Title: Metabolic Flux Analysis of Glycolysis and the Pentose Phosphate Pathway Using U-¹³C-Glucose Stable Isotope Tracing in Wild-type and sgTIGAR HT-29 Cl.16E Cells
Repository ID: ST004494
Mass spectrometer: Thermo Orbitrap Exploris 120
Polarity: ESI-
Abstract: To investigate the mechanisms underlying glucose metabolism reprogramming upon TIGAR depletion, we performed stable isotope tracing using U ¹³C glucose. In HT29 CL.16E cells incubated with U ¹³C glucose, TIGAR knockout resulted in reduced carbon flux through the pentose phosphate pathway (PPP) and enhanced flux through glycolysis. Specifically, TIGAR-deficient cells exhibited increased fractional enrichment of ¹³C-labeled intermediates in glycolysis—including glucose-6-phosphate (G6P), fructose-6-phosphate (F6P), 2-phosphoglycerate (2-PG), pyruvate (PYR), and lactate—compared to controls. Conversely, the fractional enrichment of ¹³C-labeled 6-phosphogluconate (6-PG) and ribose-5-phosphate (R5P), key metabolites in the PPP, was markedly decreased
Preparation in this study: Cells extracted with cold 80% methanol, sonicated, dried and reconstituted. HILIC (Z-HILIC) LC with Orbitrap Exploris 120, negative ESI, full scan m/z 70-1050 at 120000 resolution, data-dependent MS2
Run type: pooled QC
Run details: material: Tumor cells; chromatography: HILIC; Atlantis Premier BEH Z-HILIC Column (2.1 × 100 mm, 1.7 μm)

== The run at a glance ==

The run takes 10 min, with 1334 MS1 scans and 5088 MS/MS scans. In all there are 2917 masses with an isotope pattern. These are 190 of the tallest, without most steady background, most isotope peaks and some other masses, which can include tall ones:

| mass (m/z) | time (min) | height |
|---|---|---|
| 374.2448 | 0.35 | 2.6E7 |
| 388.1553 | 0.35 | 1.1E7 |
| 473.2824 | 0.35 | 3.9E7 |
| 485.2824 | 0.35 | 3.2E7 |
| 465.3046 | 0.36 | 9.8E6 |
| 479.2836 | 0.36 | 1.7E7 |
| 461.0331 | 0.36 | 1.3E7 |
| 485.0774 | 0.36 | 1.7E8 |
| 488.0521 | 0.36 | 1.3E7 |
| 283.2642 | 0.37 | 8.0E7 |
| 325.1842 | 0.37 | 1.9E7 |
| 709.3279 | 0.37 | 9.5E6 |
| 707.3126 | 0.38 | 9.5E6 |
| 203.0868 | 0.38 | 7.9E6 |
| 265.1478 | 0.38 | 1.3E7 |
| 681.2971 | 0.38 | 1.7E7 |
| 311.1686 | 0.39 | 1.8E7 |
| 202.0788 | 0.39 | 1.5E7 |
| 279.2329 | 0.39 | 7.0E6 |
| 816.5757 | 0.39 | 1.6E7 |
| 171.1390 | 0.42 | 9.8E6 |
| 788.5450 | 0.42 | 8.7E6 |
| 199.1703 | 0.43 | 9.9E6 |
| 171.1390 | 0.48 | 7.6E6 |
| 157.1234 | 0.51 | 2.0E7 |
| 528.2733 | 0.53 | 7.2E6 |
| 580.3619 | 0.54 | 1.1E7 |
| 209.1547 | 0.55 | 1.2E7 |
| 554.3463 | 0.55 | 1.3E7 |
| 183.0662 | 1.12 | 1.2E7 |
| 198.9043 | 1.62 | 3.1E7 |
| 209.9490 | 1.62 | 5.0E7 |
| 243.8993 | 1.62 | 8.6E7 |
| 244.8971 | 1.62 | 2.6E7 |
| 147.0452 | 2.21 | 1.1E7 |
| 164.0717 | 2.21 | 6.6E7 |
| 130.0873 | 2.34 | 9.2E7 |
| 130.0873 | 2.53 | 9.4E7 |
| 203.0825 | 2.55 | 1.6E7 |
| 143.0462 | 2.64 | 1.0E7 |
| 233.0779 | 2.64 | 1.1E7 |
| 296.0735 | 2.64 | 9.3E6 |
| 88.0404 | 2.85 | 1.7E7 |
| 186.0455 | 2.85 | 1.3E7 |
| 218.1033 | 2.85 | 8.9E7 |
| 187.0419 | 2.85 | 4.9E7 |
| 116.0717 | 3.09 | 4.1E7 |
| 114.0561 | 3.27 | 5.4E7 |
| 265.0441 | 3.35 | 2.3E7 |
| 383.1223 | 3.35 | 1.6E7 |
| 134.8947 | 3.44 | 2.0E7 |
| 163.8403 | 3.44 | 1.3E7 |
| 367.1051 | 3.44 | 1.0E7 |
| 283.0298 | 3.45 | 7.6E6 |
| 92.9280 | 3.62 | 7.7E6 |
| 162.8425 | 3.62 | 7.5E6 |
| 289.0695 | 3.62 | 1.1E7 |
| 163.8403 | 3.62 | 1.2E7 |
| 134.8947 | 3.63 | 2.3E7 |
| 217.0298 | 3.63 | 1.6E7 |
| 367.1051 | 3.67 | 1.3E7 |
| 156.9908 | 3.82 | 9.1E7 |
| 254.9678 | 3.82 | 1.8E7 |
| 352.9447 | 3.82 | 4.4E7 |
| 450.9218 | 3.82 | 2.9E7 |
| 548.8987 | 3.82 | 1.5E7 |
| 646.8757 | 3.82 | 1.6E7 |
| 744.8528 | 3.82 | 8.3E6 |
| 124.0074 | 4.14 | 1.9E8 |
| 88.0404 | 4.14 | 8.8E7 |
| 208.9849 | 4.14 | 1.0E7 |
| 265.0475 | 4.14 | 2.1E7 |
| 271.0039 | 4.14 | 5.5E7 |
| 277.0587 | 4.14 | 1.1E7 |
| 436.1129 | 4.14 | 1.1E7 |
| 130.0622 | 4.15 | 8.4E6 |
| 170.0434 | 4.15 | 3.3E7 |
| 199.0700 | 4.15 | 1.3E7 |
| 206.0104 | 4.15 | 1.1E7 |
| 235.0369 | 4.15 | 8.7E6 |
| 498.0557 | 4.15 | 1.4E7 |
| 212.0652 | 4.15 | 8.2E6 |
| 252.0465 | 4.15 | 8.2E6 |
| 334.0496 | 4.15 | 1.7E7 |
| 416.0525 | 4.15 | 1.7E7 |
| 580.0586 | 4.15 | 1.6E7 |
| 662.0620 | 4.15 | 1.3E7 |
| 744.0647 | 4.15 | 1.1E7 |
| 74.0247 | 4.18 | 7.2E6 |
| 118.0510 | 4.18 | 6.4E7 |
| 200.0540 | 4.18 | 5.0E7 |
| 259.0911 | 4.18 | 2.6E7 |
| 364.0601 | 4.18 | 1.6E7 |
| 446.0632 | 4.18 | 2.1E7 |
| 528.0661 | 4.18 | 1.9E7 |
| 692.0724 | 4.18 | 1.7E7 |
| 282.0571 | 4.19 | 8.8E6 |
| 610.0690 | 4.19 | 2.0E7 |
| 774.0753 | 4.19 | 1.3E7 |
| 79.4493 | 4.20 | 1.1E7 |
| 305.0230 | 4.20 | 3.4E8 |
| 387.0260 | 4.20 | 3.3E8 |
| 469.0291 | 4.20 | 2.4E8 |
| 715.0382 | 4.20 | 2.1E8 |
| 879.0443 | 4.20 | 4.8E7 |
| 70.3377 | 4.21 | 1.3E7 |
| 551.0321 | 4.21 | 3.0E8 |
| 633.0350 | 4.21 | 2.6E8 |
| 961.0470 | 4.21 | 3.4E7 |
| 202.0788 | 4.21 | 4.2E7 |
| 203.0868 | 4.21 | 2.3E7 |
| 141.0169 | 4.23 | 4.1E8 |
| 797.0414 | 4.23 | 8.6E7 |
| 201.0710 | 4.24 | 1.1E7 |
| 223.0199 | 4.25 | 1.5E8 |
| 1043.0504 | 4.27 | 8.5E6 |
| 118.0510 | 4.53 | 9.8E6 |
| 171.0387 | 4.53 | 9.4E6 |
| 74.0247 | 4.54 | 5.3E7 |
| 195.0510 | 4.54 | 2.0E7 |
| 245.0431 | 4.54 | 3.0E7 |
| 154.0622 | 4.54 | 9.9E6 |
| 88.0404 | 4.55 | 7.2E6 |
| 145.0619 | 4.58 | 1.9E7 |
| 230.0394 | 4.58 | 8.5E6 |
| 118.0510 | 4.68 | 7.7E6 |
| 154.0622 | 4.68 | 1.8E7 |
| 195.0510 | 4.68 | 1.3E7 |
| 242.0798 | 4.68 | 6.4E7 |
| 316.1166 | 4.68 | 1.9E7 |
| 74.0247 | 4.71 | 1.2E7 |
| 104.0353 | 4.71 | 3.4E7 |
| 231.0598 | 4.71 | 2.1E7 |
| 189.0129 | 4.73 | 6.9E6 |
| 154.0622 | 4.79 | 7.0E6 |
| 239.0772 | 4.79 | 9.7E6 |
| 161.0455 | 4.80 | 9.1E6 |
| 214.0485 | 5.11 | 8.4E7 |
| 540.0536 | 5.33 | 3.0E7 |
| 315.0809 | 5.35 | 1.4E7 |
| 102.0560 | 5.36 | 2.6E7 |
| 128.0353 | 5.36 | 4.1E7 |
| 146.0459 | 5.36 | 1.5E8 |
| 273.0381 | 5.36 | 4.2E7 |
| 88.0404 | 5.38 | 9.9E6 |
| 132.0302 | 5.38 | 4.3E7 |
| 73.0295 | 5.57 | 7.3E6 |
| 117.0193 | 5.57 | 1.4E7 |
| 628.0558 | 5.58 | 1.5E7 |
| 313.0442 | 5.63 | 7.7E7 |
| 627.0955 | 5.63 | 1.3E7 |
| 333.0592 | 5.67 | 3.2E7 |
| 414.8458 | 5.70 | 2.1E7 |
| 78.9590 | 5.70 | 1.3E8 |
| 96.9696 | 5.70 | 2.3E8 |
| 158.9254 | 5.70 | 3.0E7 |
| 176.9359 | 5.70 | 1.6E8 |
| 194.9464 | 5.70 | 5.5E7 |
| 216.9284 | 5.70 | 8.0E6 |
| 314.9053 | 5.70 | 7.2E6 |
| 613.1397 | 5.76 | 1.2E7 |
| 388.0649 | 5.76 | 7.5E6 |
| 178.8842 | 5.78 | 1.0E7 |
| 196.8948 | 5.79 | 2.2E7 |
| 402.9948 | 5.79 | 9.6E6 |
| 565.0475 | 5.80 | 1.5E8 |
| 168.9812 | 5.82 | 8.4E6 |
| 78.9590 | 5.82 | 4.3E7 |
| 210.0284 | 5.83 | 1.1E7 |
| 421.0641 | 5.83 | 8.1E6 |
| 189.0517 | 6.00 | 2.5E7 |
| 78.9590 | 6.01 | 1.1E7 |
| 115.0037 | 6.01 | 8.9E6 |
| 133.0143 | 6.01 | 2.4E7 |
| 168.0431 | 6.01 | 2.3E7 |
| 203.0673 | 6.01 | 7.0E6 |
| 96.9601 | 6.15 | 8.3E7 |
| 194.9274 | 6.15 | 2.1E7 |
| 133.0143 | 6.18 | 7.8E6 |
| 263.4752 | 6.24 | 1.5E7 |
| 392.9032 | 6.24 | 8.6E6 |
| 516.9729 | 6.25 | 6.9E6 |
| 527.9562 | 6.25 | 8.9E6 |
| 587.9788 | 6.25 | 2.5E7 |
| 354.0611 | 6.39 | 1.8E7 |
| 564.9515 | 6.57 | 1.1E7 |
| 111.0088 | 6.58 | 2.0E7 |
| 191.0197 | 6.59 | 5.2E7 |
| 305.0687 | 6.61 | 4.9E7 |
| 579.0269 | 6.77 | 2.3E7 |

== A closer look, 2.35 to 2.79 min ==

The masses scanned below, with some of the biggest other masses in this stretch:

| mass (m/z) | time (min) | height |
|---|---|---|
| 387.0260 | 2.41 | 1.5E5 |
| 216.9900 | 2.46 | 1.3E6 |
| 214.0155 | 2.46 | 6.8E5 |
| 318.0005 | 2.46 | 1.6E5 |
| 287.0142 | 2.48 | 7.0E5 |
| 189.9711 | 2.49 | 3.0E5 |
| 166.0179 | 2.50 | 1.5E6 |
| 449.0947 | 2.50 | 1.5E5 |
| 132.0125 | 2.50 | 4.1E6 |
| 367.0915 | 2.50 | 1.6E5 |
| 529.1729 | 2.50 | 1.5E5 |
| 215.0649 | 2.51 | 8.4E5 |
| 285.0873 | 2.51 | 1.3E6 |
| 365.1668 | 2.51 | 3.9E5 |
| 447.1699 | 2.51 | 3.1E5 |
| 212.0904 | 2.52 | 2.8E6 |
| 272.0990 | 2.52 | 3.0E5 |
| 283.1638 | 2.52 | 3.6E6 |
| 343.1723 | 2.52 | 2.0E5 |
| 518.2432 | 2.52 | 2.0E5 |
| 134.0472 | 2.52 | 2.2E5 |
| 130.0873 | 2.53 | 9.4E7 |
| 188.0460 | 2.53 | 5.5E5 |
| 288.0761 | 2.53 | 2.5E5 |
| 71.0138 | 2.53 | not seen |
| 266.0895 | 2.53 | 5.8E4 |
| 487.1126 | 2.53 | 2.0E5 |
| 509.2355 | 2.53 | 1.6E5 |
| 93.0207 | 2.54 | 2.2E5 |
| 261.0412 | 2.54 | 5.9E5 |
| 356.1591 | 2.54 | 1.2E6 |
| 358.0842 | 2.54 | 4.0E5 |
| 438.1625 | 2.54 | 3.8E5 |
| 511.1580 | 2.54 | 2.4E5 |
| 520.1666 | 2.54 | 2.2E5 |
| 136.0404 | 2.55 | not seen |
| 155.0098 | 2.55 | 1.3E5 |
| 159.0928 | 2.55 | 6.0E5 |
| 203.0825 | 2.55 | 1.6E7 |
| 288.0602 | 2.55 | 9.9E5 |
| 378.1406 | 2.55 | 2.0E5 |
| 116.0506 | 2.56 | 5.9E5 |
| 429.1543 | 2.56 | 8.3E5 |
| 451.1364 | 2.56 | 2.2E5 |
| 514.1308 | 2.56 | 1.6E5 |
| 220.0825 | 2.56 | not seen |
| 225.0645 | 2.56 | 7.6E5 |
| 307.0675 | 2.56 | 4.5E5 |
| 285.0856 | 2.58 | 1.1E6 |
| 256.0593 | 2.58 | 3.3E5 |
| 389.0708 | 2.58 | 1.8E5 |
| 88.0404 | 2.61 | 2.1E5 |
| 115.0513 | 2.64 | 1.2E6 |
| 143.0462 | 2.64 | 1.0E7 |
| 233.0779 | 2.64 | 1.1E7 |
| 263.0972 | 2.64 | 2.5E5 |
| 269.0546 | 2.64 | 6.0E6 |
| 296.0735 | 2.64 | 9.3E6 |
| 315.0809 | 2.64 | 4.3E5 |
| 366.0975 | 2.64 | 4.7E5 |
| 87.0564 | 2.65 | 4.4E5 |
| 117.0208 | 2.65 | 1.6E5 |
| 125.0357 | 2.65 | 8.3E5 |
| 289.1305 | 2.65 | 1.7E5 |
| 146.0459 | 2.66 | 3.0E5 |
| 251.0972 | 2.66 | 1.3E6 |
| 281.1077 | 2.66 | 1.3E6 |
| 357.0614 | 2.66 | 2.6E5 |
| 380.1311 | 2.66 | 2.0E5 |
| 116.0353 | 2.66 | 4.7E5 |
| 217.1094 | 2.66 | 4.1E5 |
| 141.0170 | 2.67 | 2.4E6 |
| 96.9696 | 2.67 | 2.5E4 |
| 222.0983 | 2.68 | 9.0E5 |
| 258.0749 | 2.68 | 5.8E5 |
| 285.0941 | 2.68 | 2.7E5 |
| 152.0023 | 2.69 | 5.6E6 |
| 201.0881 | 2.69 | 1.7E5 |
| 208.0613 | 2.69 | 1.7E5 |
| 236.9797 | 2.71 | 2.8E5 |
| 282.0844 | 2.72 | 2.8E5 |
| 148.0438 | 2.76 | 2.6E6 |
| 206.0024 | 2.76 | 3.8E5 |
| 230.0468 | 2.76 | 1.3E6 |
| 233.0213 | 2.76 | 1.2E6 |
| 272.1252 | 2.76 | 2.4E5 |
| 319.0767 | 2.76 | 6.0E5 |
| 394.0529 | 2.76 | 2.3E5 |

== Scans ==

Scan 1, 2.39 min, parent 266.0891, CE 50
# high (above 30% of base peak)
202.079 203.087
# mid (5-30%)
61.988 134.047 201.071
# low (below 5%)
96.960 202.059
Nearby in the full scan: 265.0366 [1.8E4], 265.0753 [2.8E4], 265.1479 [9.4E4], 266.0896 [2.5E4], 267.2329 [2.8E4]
Tentative composition C10H12N5O4-. Some main peaks are unassigned, so the spectrum may be mixed. The spectrum may be mixed.

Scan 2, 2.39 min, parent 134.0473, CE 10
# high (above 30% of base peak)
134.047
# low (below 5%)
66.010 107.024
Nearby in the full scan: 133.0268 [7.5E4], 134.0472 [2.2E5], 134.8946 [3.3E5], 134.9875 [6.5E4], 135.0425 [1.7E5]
The ion is C5H4N5-. Confidence 1.00.

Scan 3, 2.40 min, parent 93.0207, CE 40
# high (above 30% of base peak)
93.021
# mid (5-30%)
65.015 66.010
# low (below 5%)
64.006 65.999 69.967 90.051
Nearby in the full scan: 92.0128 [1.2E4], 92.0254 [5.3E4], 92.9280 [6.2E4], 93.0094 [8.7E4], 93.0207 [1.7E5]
Mass differences fit HCN to 66.010. Likely formula C3H2N4 ([M-H]-, ion C3HN4-).

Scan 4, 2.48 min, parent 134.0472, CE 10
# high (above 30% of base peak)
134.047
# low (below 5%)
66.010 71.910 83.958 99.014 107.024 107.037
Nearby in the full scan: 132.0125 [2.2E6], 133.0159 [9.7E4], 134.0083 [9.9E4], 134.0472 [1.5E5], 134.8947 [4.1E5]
The ion is C5H4N5-. Confidence 1.00.

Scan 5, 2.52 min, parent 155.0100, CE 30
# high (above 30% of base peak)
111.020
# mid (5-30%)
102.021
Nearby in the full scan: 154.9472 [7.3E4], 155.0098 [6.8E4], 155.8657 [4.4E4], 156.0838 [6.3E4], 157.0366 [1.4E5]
Mass differences fit CO2 to 111.020. Likely formula C5H4N2O4 ([M-H]-, ion C5H3N2O4-). A better scan would help confirm this. Confidence 0.90. The spectrum may be mixed.
Possible structures for C5H4N2O4 [M-H]- (probability): Orotic acid, O=C(O)c1cc(O)nc(O)n1: 0.33; 2,4-dihydroxypyrimidine-5-carboxylic acid, O=C(O)c1c[nH]c(=O)[nH]c1=O: 0.05; 1H-pyrazole-3,5-dicarboxylic acid, O=C(O)c1cc(C(=O)O)[nH]n1: 0.03; something else: 0.59

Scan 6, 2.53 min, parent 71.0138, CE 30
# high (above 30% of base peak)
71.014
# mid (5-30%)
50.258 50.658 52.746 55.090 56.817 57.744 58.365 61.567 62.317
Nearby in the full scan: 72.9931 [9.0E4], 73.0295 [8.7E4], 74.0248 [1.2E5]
Tentative composition C3H3O2-. Some main peaks are unassigned, so the spectrum may be mixed.

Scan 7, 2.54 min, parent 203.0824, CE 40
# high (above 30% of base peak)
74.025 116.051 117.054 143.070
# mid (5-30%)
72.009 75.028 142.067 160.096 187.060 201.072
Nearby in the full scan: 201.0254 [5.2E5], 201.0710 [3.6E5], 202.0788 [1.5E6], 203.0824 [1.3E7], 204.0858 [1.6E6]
The ion is C11H11N2O2-. A better scan would help confirm this.

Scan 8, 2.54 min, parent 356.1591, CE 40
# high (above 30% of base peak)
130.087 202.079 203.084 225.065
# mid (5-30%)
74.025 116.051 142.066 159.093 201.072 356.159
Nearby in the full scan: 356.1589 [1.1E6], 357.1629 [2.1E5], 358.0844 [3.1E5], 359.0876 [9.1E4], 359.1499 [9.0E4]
Low-mass fragments fit 159.093 C10H11N2-, 142.066 C10H8N-, 130.087 C6H12NO2-, 116.051 C8H6N-, 74.025 C2H4NO2-. No confident formula. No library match.

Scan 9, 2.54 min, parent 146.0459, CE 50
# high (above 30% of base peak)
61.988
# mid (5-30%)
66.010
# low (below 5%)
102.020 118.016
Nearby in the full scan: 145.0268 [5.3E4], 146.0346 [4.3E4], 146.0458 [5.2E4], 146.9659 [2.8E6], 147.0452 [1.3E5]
The ion is C5H8NO4-. Confidence 1.00.

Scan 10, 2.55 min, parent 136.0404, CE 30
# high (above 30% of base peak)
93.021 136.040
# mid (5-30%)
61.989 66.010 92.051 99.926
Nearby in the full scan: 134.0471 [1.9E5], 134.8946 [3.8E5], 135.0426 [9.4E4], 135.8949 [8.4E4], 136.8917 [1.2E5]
Mass differences fit CO2 to 92.051. The ion is C7H6NO2-.

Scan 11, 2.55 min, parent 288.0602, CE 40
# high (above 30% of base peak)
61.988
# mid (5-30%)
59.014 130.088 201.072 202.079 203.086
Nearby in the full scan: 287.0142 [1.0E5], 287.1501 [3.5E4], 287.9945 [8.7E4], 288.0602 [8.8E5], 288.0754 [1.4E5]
Low-mass fragments fit 59.014 C2H3O2-. No confident formula. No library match.

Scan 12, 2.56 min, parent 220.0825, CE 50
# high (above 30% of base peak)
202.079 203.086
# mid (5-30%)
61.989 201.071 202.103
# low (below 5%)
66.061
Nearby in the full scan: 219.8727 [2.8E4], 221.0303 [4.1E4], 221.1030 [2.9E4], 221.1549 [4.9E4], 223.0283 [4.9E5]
Tentative composition C8H14NO6-. This ion alone may not settle the call. Some main peaks are unassigned, so the spectrum may be mixed.

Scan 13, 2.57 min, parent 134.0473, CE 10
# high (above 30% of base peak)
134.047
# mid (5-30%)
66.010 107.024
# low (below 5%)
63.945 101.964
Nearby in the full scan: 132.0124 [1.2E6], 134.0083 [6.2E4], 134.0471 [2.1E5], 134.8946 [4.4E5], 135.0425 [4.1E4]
The ion is C5H4N5-. Confidence 0.99.

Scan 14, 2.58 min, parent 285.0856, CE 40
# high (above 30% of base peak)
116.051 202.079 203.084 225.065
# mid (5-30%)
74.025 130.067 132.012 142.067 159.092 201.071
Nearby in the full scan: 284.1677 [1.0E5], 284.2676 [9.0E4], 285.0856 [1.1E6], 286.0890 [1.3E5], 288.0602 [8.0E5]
Mass differences fit C2H4O2 to 225.065. Low-mass fragments fit 159.092 C10H11N2-, 142.067 C10H8N-, 130.067 C9H8N-, 116.051 C8H6N-, 74.025 C2H4NO2-. No confident formula. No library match.

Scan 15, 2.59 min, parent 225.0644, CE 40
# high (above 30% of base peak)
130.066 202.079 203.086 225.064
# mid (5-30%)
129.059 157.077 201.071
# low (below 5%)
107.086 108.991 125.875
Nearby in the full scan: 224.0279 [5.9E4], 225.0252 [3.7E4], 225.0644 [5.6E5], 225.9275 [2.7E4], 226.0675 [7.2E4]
Comes out with scan 7, and the two masses fit one molecule, C11H12N2O2, as [M-H]- there and [M+Na-2H]- here. So this ion is probably C11H10N2NaO2-.

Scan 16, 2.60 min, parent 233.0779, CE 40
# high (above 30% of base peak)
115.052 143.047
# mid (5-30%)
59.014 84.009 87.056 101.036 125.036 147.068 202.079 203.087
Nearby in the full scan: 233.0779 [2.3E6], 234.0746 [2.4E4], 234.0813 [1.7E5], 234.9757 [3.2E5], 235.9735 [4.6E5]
[M-H]- of C8H14N2O6; best candidate, uncertain: O=CNCC(=O)NC1OC(CO)C(O)C1O. Confidence 0.51. Class: Carboxylic acids and derivatives.
Possible structures for C8H14N2O6 [M-H]- (probability): O=CNCC(=O)NC1OC(CO)C(O)C1O: 0.51; NC(=O)CN(C=O)C1OC(CO)C(O)C1O: 0.03; O=CNCC(=O)NC1OCC(O)C(O)C1O (in silico): 0.03; something else: 0.43

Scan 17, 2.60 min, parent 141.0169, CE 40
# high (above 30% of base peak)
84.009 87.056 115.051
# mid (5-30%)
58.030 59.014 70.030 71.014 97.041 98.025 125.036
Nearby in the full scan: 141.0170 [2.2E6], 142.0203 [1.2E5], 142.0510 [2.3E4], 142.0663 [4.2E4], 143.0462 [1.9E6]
Low-mass fragments fit 84.009 C3H2NO2-, 71.014 C3H3O2-, 59.014 C2H3O2-. No confident formula. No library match.

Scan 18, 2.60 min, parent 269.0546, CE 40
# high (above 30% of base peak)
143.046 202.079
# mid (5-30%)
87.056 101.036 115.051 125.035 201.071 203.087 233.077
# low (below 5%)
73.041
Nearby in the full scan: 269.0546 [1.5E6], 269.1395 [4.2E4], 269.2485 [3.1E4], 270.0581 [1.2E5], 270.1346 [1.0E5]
Elutes with scan 16, and together they fit one molecule, C8H14N2O6, as [M-H]- there and [M+Cl]- here. That would make the ion C8H14ClN2O6-.

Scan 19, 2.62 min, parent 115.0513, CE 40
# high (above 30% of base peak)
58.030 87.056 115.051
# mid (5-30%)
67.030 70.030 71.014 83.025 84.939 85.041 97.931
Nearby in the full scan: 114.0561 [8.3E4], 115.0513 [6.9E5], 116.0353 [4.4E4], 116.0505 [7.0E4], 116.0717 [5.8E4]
Comes out with scan 16, which has this ion among its fragments, so it may be a piece formed before the scan. Without that clue: Assigned ions: 87.056 C3H7N2O-, 58.030 C2H4NO-. The ion is C4H7N2O2-. Confidence 1.00.

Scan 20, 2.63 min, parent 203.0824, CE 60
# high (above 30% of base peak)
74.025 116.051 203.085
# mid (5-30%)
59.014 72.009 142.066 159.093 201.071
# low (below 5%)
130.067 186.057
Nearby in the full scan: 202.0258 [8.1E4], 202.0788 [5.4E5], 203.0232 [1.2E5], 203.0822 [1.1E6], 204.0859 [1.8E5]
C11H12N2O2, seen as [M-H]-. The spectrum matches Tryptophan, NC(Cc1c[nH]c2ccccc12)C(=O)O (MSI level 2).

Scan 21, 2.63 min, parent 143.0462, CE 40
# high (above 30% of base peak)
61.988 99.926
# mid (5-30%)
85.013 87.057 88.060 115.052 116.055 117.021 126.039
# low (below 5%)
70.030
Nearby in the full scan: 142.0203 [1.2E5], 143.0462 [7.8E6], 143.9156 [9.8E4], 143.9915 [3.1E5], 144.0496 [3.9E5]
Appears at about the same time as scan 16, which has this ion among its fragments, so it may be a piece formed before the scan. Going by this scan only: Tentative composition C5H7N2O3-. Confidence 0.80.

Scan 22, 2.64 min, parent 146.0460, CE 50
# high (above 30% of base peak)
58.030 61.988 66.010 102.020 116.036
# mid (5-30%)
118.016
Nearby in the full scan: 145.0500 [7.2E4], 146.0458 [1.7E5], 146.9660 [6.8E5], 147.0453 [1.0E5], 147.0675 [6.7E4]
The ion is C5H8NO4-. Confidence 1.00.

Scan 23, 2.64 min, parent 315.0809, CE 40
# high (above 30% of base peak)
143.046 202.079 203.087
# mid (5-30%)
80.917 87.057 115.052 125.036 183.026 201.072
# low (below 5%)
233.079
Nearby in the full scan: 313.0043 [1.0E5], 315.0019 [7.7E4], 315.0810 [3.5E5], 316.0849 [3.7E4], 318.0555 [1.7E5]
Comes out with scan 16, and the two masses fit one molecule, C8H14N2O6, as [M-H]- there and [M-H+CH3COONa]- here. Without that clue: The ion is C10H14F3N2O6-. This ion alone may not settle the call.

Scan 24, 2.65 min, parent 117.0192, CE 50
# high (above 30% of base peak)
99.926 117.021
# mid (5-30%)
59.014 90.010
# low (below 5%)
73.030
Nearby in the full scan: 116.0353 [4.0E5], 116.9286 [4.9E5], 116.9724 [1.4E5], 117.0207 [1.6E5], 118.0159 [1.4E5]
The ion is C4H5O4-. The spectrum may be mixed.

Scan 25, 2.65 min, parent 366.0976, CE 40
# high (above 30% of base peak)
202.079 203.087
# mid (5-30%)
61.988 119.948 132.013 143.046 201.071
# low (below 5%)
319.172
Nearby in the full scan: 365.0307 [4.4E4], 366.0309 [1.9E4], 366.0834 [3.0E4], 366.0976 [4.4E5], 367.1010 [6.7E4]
Low-mass fragments fit 143.046 C5H7N2O3-. Formula candidates: C13H13FN7O5- 0.34; C20H16NO6- 0.23. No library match.

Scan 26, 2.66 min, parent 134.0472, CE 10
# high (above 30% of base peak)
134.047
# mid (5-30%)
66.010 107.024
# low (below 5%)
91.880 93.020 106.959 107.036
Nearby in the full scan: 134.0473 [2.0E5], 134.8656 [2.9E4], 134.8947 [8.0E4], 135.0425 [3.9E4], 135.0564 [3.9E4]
The ion is C5H4N5-. Confidence 1.00.

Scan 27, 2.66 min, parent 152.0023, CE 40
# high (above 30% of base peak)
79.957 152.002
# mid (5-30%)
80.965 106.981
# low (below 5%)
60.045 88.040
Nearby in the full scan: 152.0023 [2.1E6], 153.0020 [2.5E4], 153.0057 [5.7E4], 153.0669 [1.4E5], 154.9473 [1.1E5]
Likely formula C3H7NO4S ([M-H]-, ion C3H6NO4S-). Confidence 1.00. Class: Organic sulfonic acids and derivatives.
Possible structures for C3H7NO4S [M-H]- (probability): 2-formamidoethanesulfonic acid, O=CNCCS(=O)(=O)O (in silico): 0.19; something else: 0.81

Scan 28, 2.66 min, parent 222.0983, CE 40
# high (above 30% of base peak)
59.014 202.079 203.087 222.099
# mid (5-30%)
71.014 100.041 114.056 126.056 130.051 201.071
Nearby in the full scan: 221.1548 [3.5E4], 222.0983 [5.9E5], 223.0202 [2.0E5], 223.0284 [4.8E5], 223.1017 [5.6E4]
Likely formula C8H17NO6 ([M-H]-, ion C8H16NO6-). Confidence 0.95.
Possible structures for C8H17NO6 [M-H]- (probability): N-(1,3,4,5,6-pentahydroxyhexan-2-yl)acetamide, CC(=O)NC(CO)C(O)C(O)C(O)CO: 0.41; N-[(2S,3R,4R,5R)-2,3,4,5,6-pentahydroxyhexyl]acetamide, CC(=O)NCC(O)C(O)C(O)C(O)CO: 0.03; CC(=O)NC(CO)C(O)C(CO)OCO: 0.03; something else: 0.53

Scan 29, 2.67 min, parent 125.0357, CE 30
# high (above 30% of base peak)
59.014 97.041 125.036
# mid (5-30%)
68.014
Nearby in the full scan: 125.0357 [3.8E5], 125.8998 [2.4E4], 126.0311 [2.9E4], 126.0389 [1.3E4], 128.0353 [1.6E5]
Appears at about the same time as scan 16, which has this ion among its fragments, so it may be a piece broken off in the ion source. Going by this scan only: Likely formula C5H6N2O2 ([M-H]-, ion C5H5N2O2-). Confidence 0.93.

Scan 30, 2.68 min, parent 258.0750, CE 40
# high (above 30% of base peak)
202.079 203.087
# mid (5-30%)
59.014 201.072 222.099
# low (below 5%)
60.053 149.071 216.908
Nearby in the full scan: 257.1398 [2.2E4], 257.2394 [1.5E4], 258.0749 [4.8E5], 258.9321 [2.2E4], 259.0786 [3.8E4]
Comes out with scan 28, and together they fit one molecule, C8H17NO6, as [M-H]- there and [M+Cl]- here. The ion is then C8H17ClNO6-.

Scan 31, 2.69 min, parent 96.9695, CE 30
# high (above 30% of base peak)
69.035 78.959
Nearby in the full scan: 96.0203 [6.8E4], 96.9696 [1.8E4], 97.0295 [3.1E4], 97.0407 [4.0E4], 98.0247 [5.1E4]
The ion is CH2ClO3-. May be an in-source fragment. Confidence 0.95.

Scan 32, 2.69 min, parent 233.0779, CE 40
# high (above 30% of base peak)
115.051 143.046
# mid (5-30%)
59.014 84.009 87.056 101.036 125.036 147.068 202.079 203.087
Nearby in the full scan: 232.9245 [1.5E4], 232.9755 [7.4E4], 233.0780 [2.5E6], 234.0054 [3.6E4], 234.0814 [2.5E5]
Fragments: 143.046 C5H7N2O3-, 125.036 C5H5N2O2-, 115.051 C4H7N2O2-, 87.056 C3H7N2O-. Likely formula C8H14N2O6 ([M-H]-, ion C8H13N2O6-). Confidence 0.94.
Possible structures for C8H14N2O6 [M-H]- (probability): O=CNCC(=O)NC1OC(CO)C(O)C1O: 0.53; NC(=O)CN(C=O)C1OC(CO)C(O)C1O: 0.03; O=CNCC(=O)NC1OCC(O)C(O)C1O (in silico): 0.03; something else: 0.41

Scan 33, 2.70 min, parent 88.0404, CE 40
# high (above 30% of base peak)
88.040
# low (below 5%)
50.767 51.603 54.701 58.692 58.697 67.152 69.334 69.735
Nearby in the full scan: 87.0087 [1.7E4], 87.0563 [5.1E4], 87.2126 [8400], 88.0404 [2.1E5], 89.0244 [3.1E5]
The ion is C3H6NO2-. A better scan would help confirm this.

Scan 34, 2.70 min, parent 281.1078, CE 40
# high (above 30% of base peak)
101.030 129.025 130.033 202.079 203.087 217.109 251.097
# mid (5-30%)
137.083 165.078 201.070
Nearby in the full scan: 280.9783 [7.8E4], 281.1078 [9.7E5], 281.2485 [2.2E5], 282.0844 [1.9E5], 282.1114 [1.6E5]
Mass differences fit CH2O to 251.097. Low-mass fragments fit 137.083 C6H9N4-. Formula candidates: C12H17N4O2S- 0.85. Top candidate: [M-H]- of C12H18N4O2S. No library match.

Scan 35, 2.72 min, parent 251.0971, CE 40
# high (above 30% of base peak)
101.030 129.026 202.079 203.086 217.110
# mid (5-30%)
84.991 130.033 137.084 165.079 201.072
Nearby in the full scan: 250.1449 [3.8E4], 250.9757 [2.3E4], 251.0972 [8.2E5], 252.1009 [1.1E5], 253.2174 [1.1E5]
Mass differences fit H2S to 217.110. Low-mass fragments fit 137.084 C6H9N4-. No confident formula. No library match.

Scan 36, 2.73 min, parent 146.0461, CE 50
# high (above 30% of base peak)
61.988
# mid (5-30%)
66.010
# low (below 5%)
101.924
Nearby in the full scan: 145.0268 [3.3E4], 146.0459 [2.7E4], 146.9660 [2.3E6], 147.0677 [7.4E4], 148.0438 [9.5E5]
The ion is C5H8NO4-. Confidence 1.00.

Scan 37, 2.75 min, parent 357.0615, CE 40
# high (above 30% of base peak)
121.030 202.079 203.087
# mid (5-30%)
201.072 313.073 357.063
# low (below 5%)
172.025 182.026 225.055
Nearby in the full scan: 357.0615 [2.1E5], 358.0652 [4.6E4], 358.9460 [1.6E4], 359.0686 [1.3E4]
Tentative composition C18H13O8-. Confidence 0.58.
Possible structures for C18H14O8 [M-H]- (probability): Dibenzoyl-tartaric acid, O=C(OC(C(=O)O)C(OC(=O)c1ccccc1)C(=O)O)c1ccccc1: 0.18; 4-[2-(4-carboxybenzoyl)oxyethoxycarbonyl]benzoic acid, O=C(O)c1ccc(C(=O)OCCOC(=O)c2ccc(C(=O)O)cc2)cc1: 0.18; 3-[2-(3-carboxybenzoyl)oxyethoxycarbonyl]benzoic acid, O=C(O)c1cccc(C(=O)OCCOC(=O)c2cccc(C(=O)O)c2)c1: 0.03; something else: 0.61

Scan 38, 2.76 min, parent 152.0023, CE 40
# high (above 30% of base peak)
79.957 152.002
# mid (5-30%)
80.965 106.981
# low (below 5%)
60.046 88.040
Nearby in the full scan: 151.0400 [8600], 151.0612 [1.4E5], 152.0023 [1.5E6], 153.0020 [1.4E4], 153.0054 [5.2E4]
The ion is C3H6NO4S-. Confidence 1.00. Class: Organic sulfonic acids and derivatives.

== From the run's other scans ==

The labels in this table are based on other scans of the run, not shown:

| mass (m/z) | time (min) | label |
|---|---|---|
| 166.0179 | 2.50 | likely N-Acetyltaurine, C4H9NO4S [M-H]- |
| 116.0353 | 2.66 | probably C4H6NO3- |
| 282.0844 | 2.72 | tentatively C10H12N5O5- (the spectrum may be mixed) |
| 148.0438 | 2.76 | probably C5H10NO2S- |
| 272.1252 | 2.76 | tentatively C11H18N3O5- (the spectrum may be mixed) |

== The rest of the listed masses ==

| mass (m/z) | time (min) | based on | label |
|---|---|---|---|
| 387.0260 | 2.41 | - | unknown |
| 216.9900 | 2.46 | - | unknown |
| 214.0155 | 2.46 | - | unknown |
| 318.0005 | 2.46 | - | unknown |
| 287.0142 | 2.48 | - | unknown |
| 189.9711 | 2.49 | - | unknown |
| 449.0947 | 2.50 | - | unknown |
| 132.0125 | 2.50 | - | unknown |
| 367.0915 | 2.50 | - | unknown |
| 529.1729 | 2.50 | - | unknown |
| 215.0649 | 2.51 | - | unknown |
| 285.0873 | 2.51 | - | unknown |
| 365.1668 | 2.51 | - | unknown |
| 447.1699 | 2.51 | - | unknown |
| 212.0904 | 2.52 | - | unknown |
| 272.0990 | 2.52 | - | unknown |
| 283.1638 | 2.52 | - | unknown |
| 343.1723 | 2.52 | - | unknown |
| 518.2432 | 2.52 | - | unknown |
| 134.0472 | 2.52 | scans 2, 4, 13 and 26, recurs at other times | C5H4N5- (perhaps background, or a peak's tail) |
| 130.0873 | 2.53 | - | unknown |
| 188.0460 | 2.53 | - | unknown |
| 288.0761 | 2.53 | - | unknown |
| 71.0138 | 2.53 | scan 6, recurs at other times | tentatively C3H3O2- (the spectrum may be mixed) (not in the survey scan, so doubtful) (perhaps background, or a peak's tail) |
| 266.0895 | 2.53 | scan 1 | tentatively C10H12N5O4- (the spectrum may be mixed) |
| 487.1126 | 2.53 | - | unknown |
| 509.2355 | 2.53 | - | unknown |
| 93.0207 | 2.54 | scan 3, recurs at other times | probably C3H2N4 [M-H]- (perhaps background, or a peak's tail) |
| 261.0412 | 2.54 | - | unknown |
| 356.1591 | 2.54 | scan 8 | unknown |
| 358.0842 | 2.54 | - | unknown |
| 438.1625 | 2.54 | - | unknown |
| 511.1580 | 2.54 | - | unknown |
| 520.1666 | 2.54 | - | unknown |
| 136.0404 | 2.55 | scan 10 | probably C7H6NO2- (not in the survey scan, so doubtful) |
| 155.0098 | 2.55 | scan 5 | probably C5H4N2O4 [M-H]- (the spectrum may be mixed) |
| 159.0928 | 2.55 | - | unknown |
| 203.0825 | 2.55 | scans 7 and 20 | putatively Tryptophan, C11H12N2O2 [M-H]- |
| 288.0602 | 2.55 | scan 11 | unknown |
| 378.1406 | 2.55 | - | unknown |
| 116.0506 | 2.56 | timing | probably an in-source fragment of the molecule that gives 203.0825 (putatively Tryptophan) |
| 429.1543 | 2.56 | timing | probably [2M+Na-2H]- of the molecule that gives 203.0825 (putatively Tryptophan) |
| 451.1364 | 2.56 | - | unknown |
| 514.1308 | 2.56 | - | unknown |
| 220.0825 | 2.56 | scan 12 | tentatively C8H14NO6- (the spectrum may be mixed) (not in the survey scan, so doubtful) |
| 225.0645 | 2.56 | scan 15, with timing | probably [M+Na-2H]- of the molecule that gives 203.0825 (putatively Tryptophan) |
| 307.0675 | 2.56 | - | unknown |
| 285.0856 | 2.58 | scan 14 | unknown |
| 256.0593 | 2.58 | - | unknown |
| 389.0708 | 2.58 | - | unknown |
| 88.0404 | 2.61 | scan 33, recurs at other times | probably C3H6NO2- (perhaps background, or a peak's tail) |
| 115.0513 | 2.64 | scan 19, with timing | C4H7N2O2-, probably an in-source fragment of the molecule that gives 233.0779 (tentatively O=CNCC(=O)NC1OC(CO)C(O)C1O) |
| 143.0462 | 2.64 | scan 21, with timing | C5H7N2O3-, probably an in-source fragment of the molecule that gives 233.0779 (tentatively O=CNCC(=O)NC1OC(CO)C(O)C1O) |
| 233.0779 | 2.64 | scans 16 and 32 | tentatively O=CNCC(=O)NC1OC(CO)C(O)C1O, C8H14N2O6 [M-H]- |
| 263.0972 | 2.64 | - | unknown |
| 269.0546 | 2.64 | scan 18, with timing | probably [M+Cl]- of the molecule that gives 233.0779 (tentatively O=CNCC(=O)NC1OC(CO)C(O)C1O) |
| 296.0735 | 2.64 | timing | probably [M+NO3]- of the molecule that gives 233.0779 (tentatively O=CNCC(=O)NC1OC(CO)C(O)C1O) |
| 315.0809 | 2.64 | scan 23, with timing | probably C10H14F3N2O6-, though it may just be [M-H+CH3COONa]- of the molecule that gives 233.0779 (tentatively O=CNCC(=O)NC1OC(CO)C(O)C1O) |
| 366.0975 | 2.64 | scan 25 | unknown |
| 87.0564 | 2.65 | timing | probably an in-source fragment of the molecule that gives 233.0779 (tentatively O=CNCC(=O)NC1OC(CO)C(O)C1O) |
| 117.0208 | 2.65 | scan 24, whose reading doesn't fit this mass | unknown |
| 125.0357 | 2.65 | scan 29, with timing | C5H5N2O2-, probably an in-source fragment of the molecule that gives 233.0779 (tentatively O=CNCC(=O)NC1OC(CO)C(O)C1O) |
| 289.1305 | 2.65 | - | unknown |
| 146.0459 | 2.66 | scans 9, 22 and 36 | C5H8NO4- |
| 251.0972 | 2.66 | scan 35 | unknown |
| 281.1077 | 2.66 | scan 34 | unknown |
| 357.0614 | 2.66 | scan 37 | tentatively C18H13O8- |
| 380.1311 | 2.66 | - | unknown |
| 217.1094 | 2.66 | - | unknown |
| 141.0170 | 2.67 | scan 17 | unknown |
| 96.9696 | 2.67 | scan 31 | probably CH2ClO3- |
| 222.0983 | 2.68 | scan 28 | probably C8H17NO6 [M-H]- |
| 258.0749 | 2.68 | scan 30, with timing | probably [M+Cl]- of the molecule that gives 222.0983 (C8H17NO6) |
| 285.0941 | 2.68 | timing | probably [M+NO3]- of the molecule that gives 222.0983 (C8H17NO6) |
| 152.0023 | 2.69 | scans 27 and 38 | probably C3H7NO4S [M-H]- |
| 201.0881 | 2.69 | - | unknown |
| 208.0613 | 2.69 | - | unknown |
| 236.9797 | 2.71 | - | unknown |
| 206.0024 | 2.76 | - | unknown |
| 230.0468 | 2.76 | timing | probably [M-H+CH3COONa]- of the molecule that gives 148.0438 (C5H11NO2S) |
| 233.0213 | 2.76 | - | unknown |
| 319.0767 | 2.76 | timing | probably [2M+Na-2H]- of the molecule that gives 148.0438 (C5H11NO2S) |
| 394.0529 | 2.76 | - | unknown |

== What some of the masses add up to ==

- At 2.55 min, 4 masses probably come from one molecule, putatively Tryptophan (C11H12N2O2): 203.0825 [M-H]-, 225.0645 [M+Na-2H]-, 429.1543 [2M+Na-2H]- and 116.0506 fragment.
- At 2.64 min, 7 masses probably come from one molecule, tentatively O=CNCC(=O)NC1OC(CO)C(O)C1O (C8H14N2O6): 233.0779 [M-H]-, 269.0546 [M+Cl]-, 296.0735 [M+NO3]-, 87.0564 fragment, 115.0513 fragment, 125.0357 fragment and 143.0462 fragment.
- At 2.68 min, 3 masses probably come from one molecule, C8H17NO6: 222.0983 [M-H]-, 258.0749 [M+Cl]- and 285.0941 [M+NO3]-.
- At 2.76 min, 3 masses probably come from one molecule, C5H11NO2S: 148.0438 [M-H]-, 230.0468 [M-H+CH3COONa]- and 319.0767 [2M+Na-2H]-.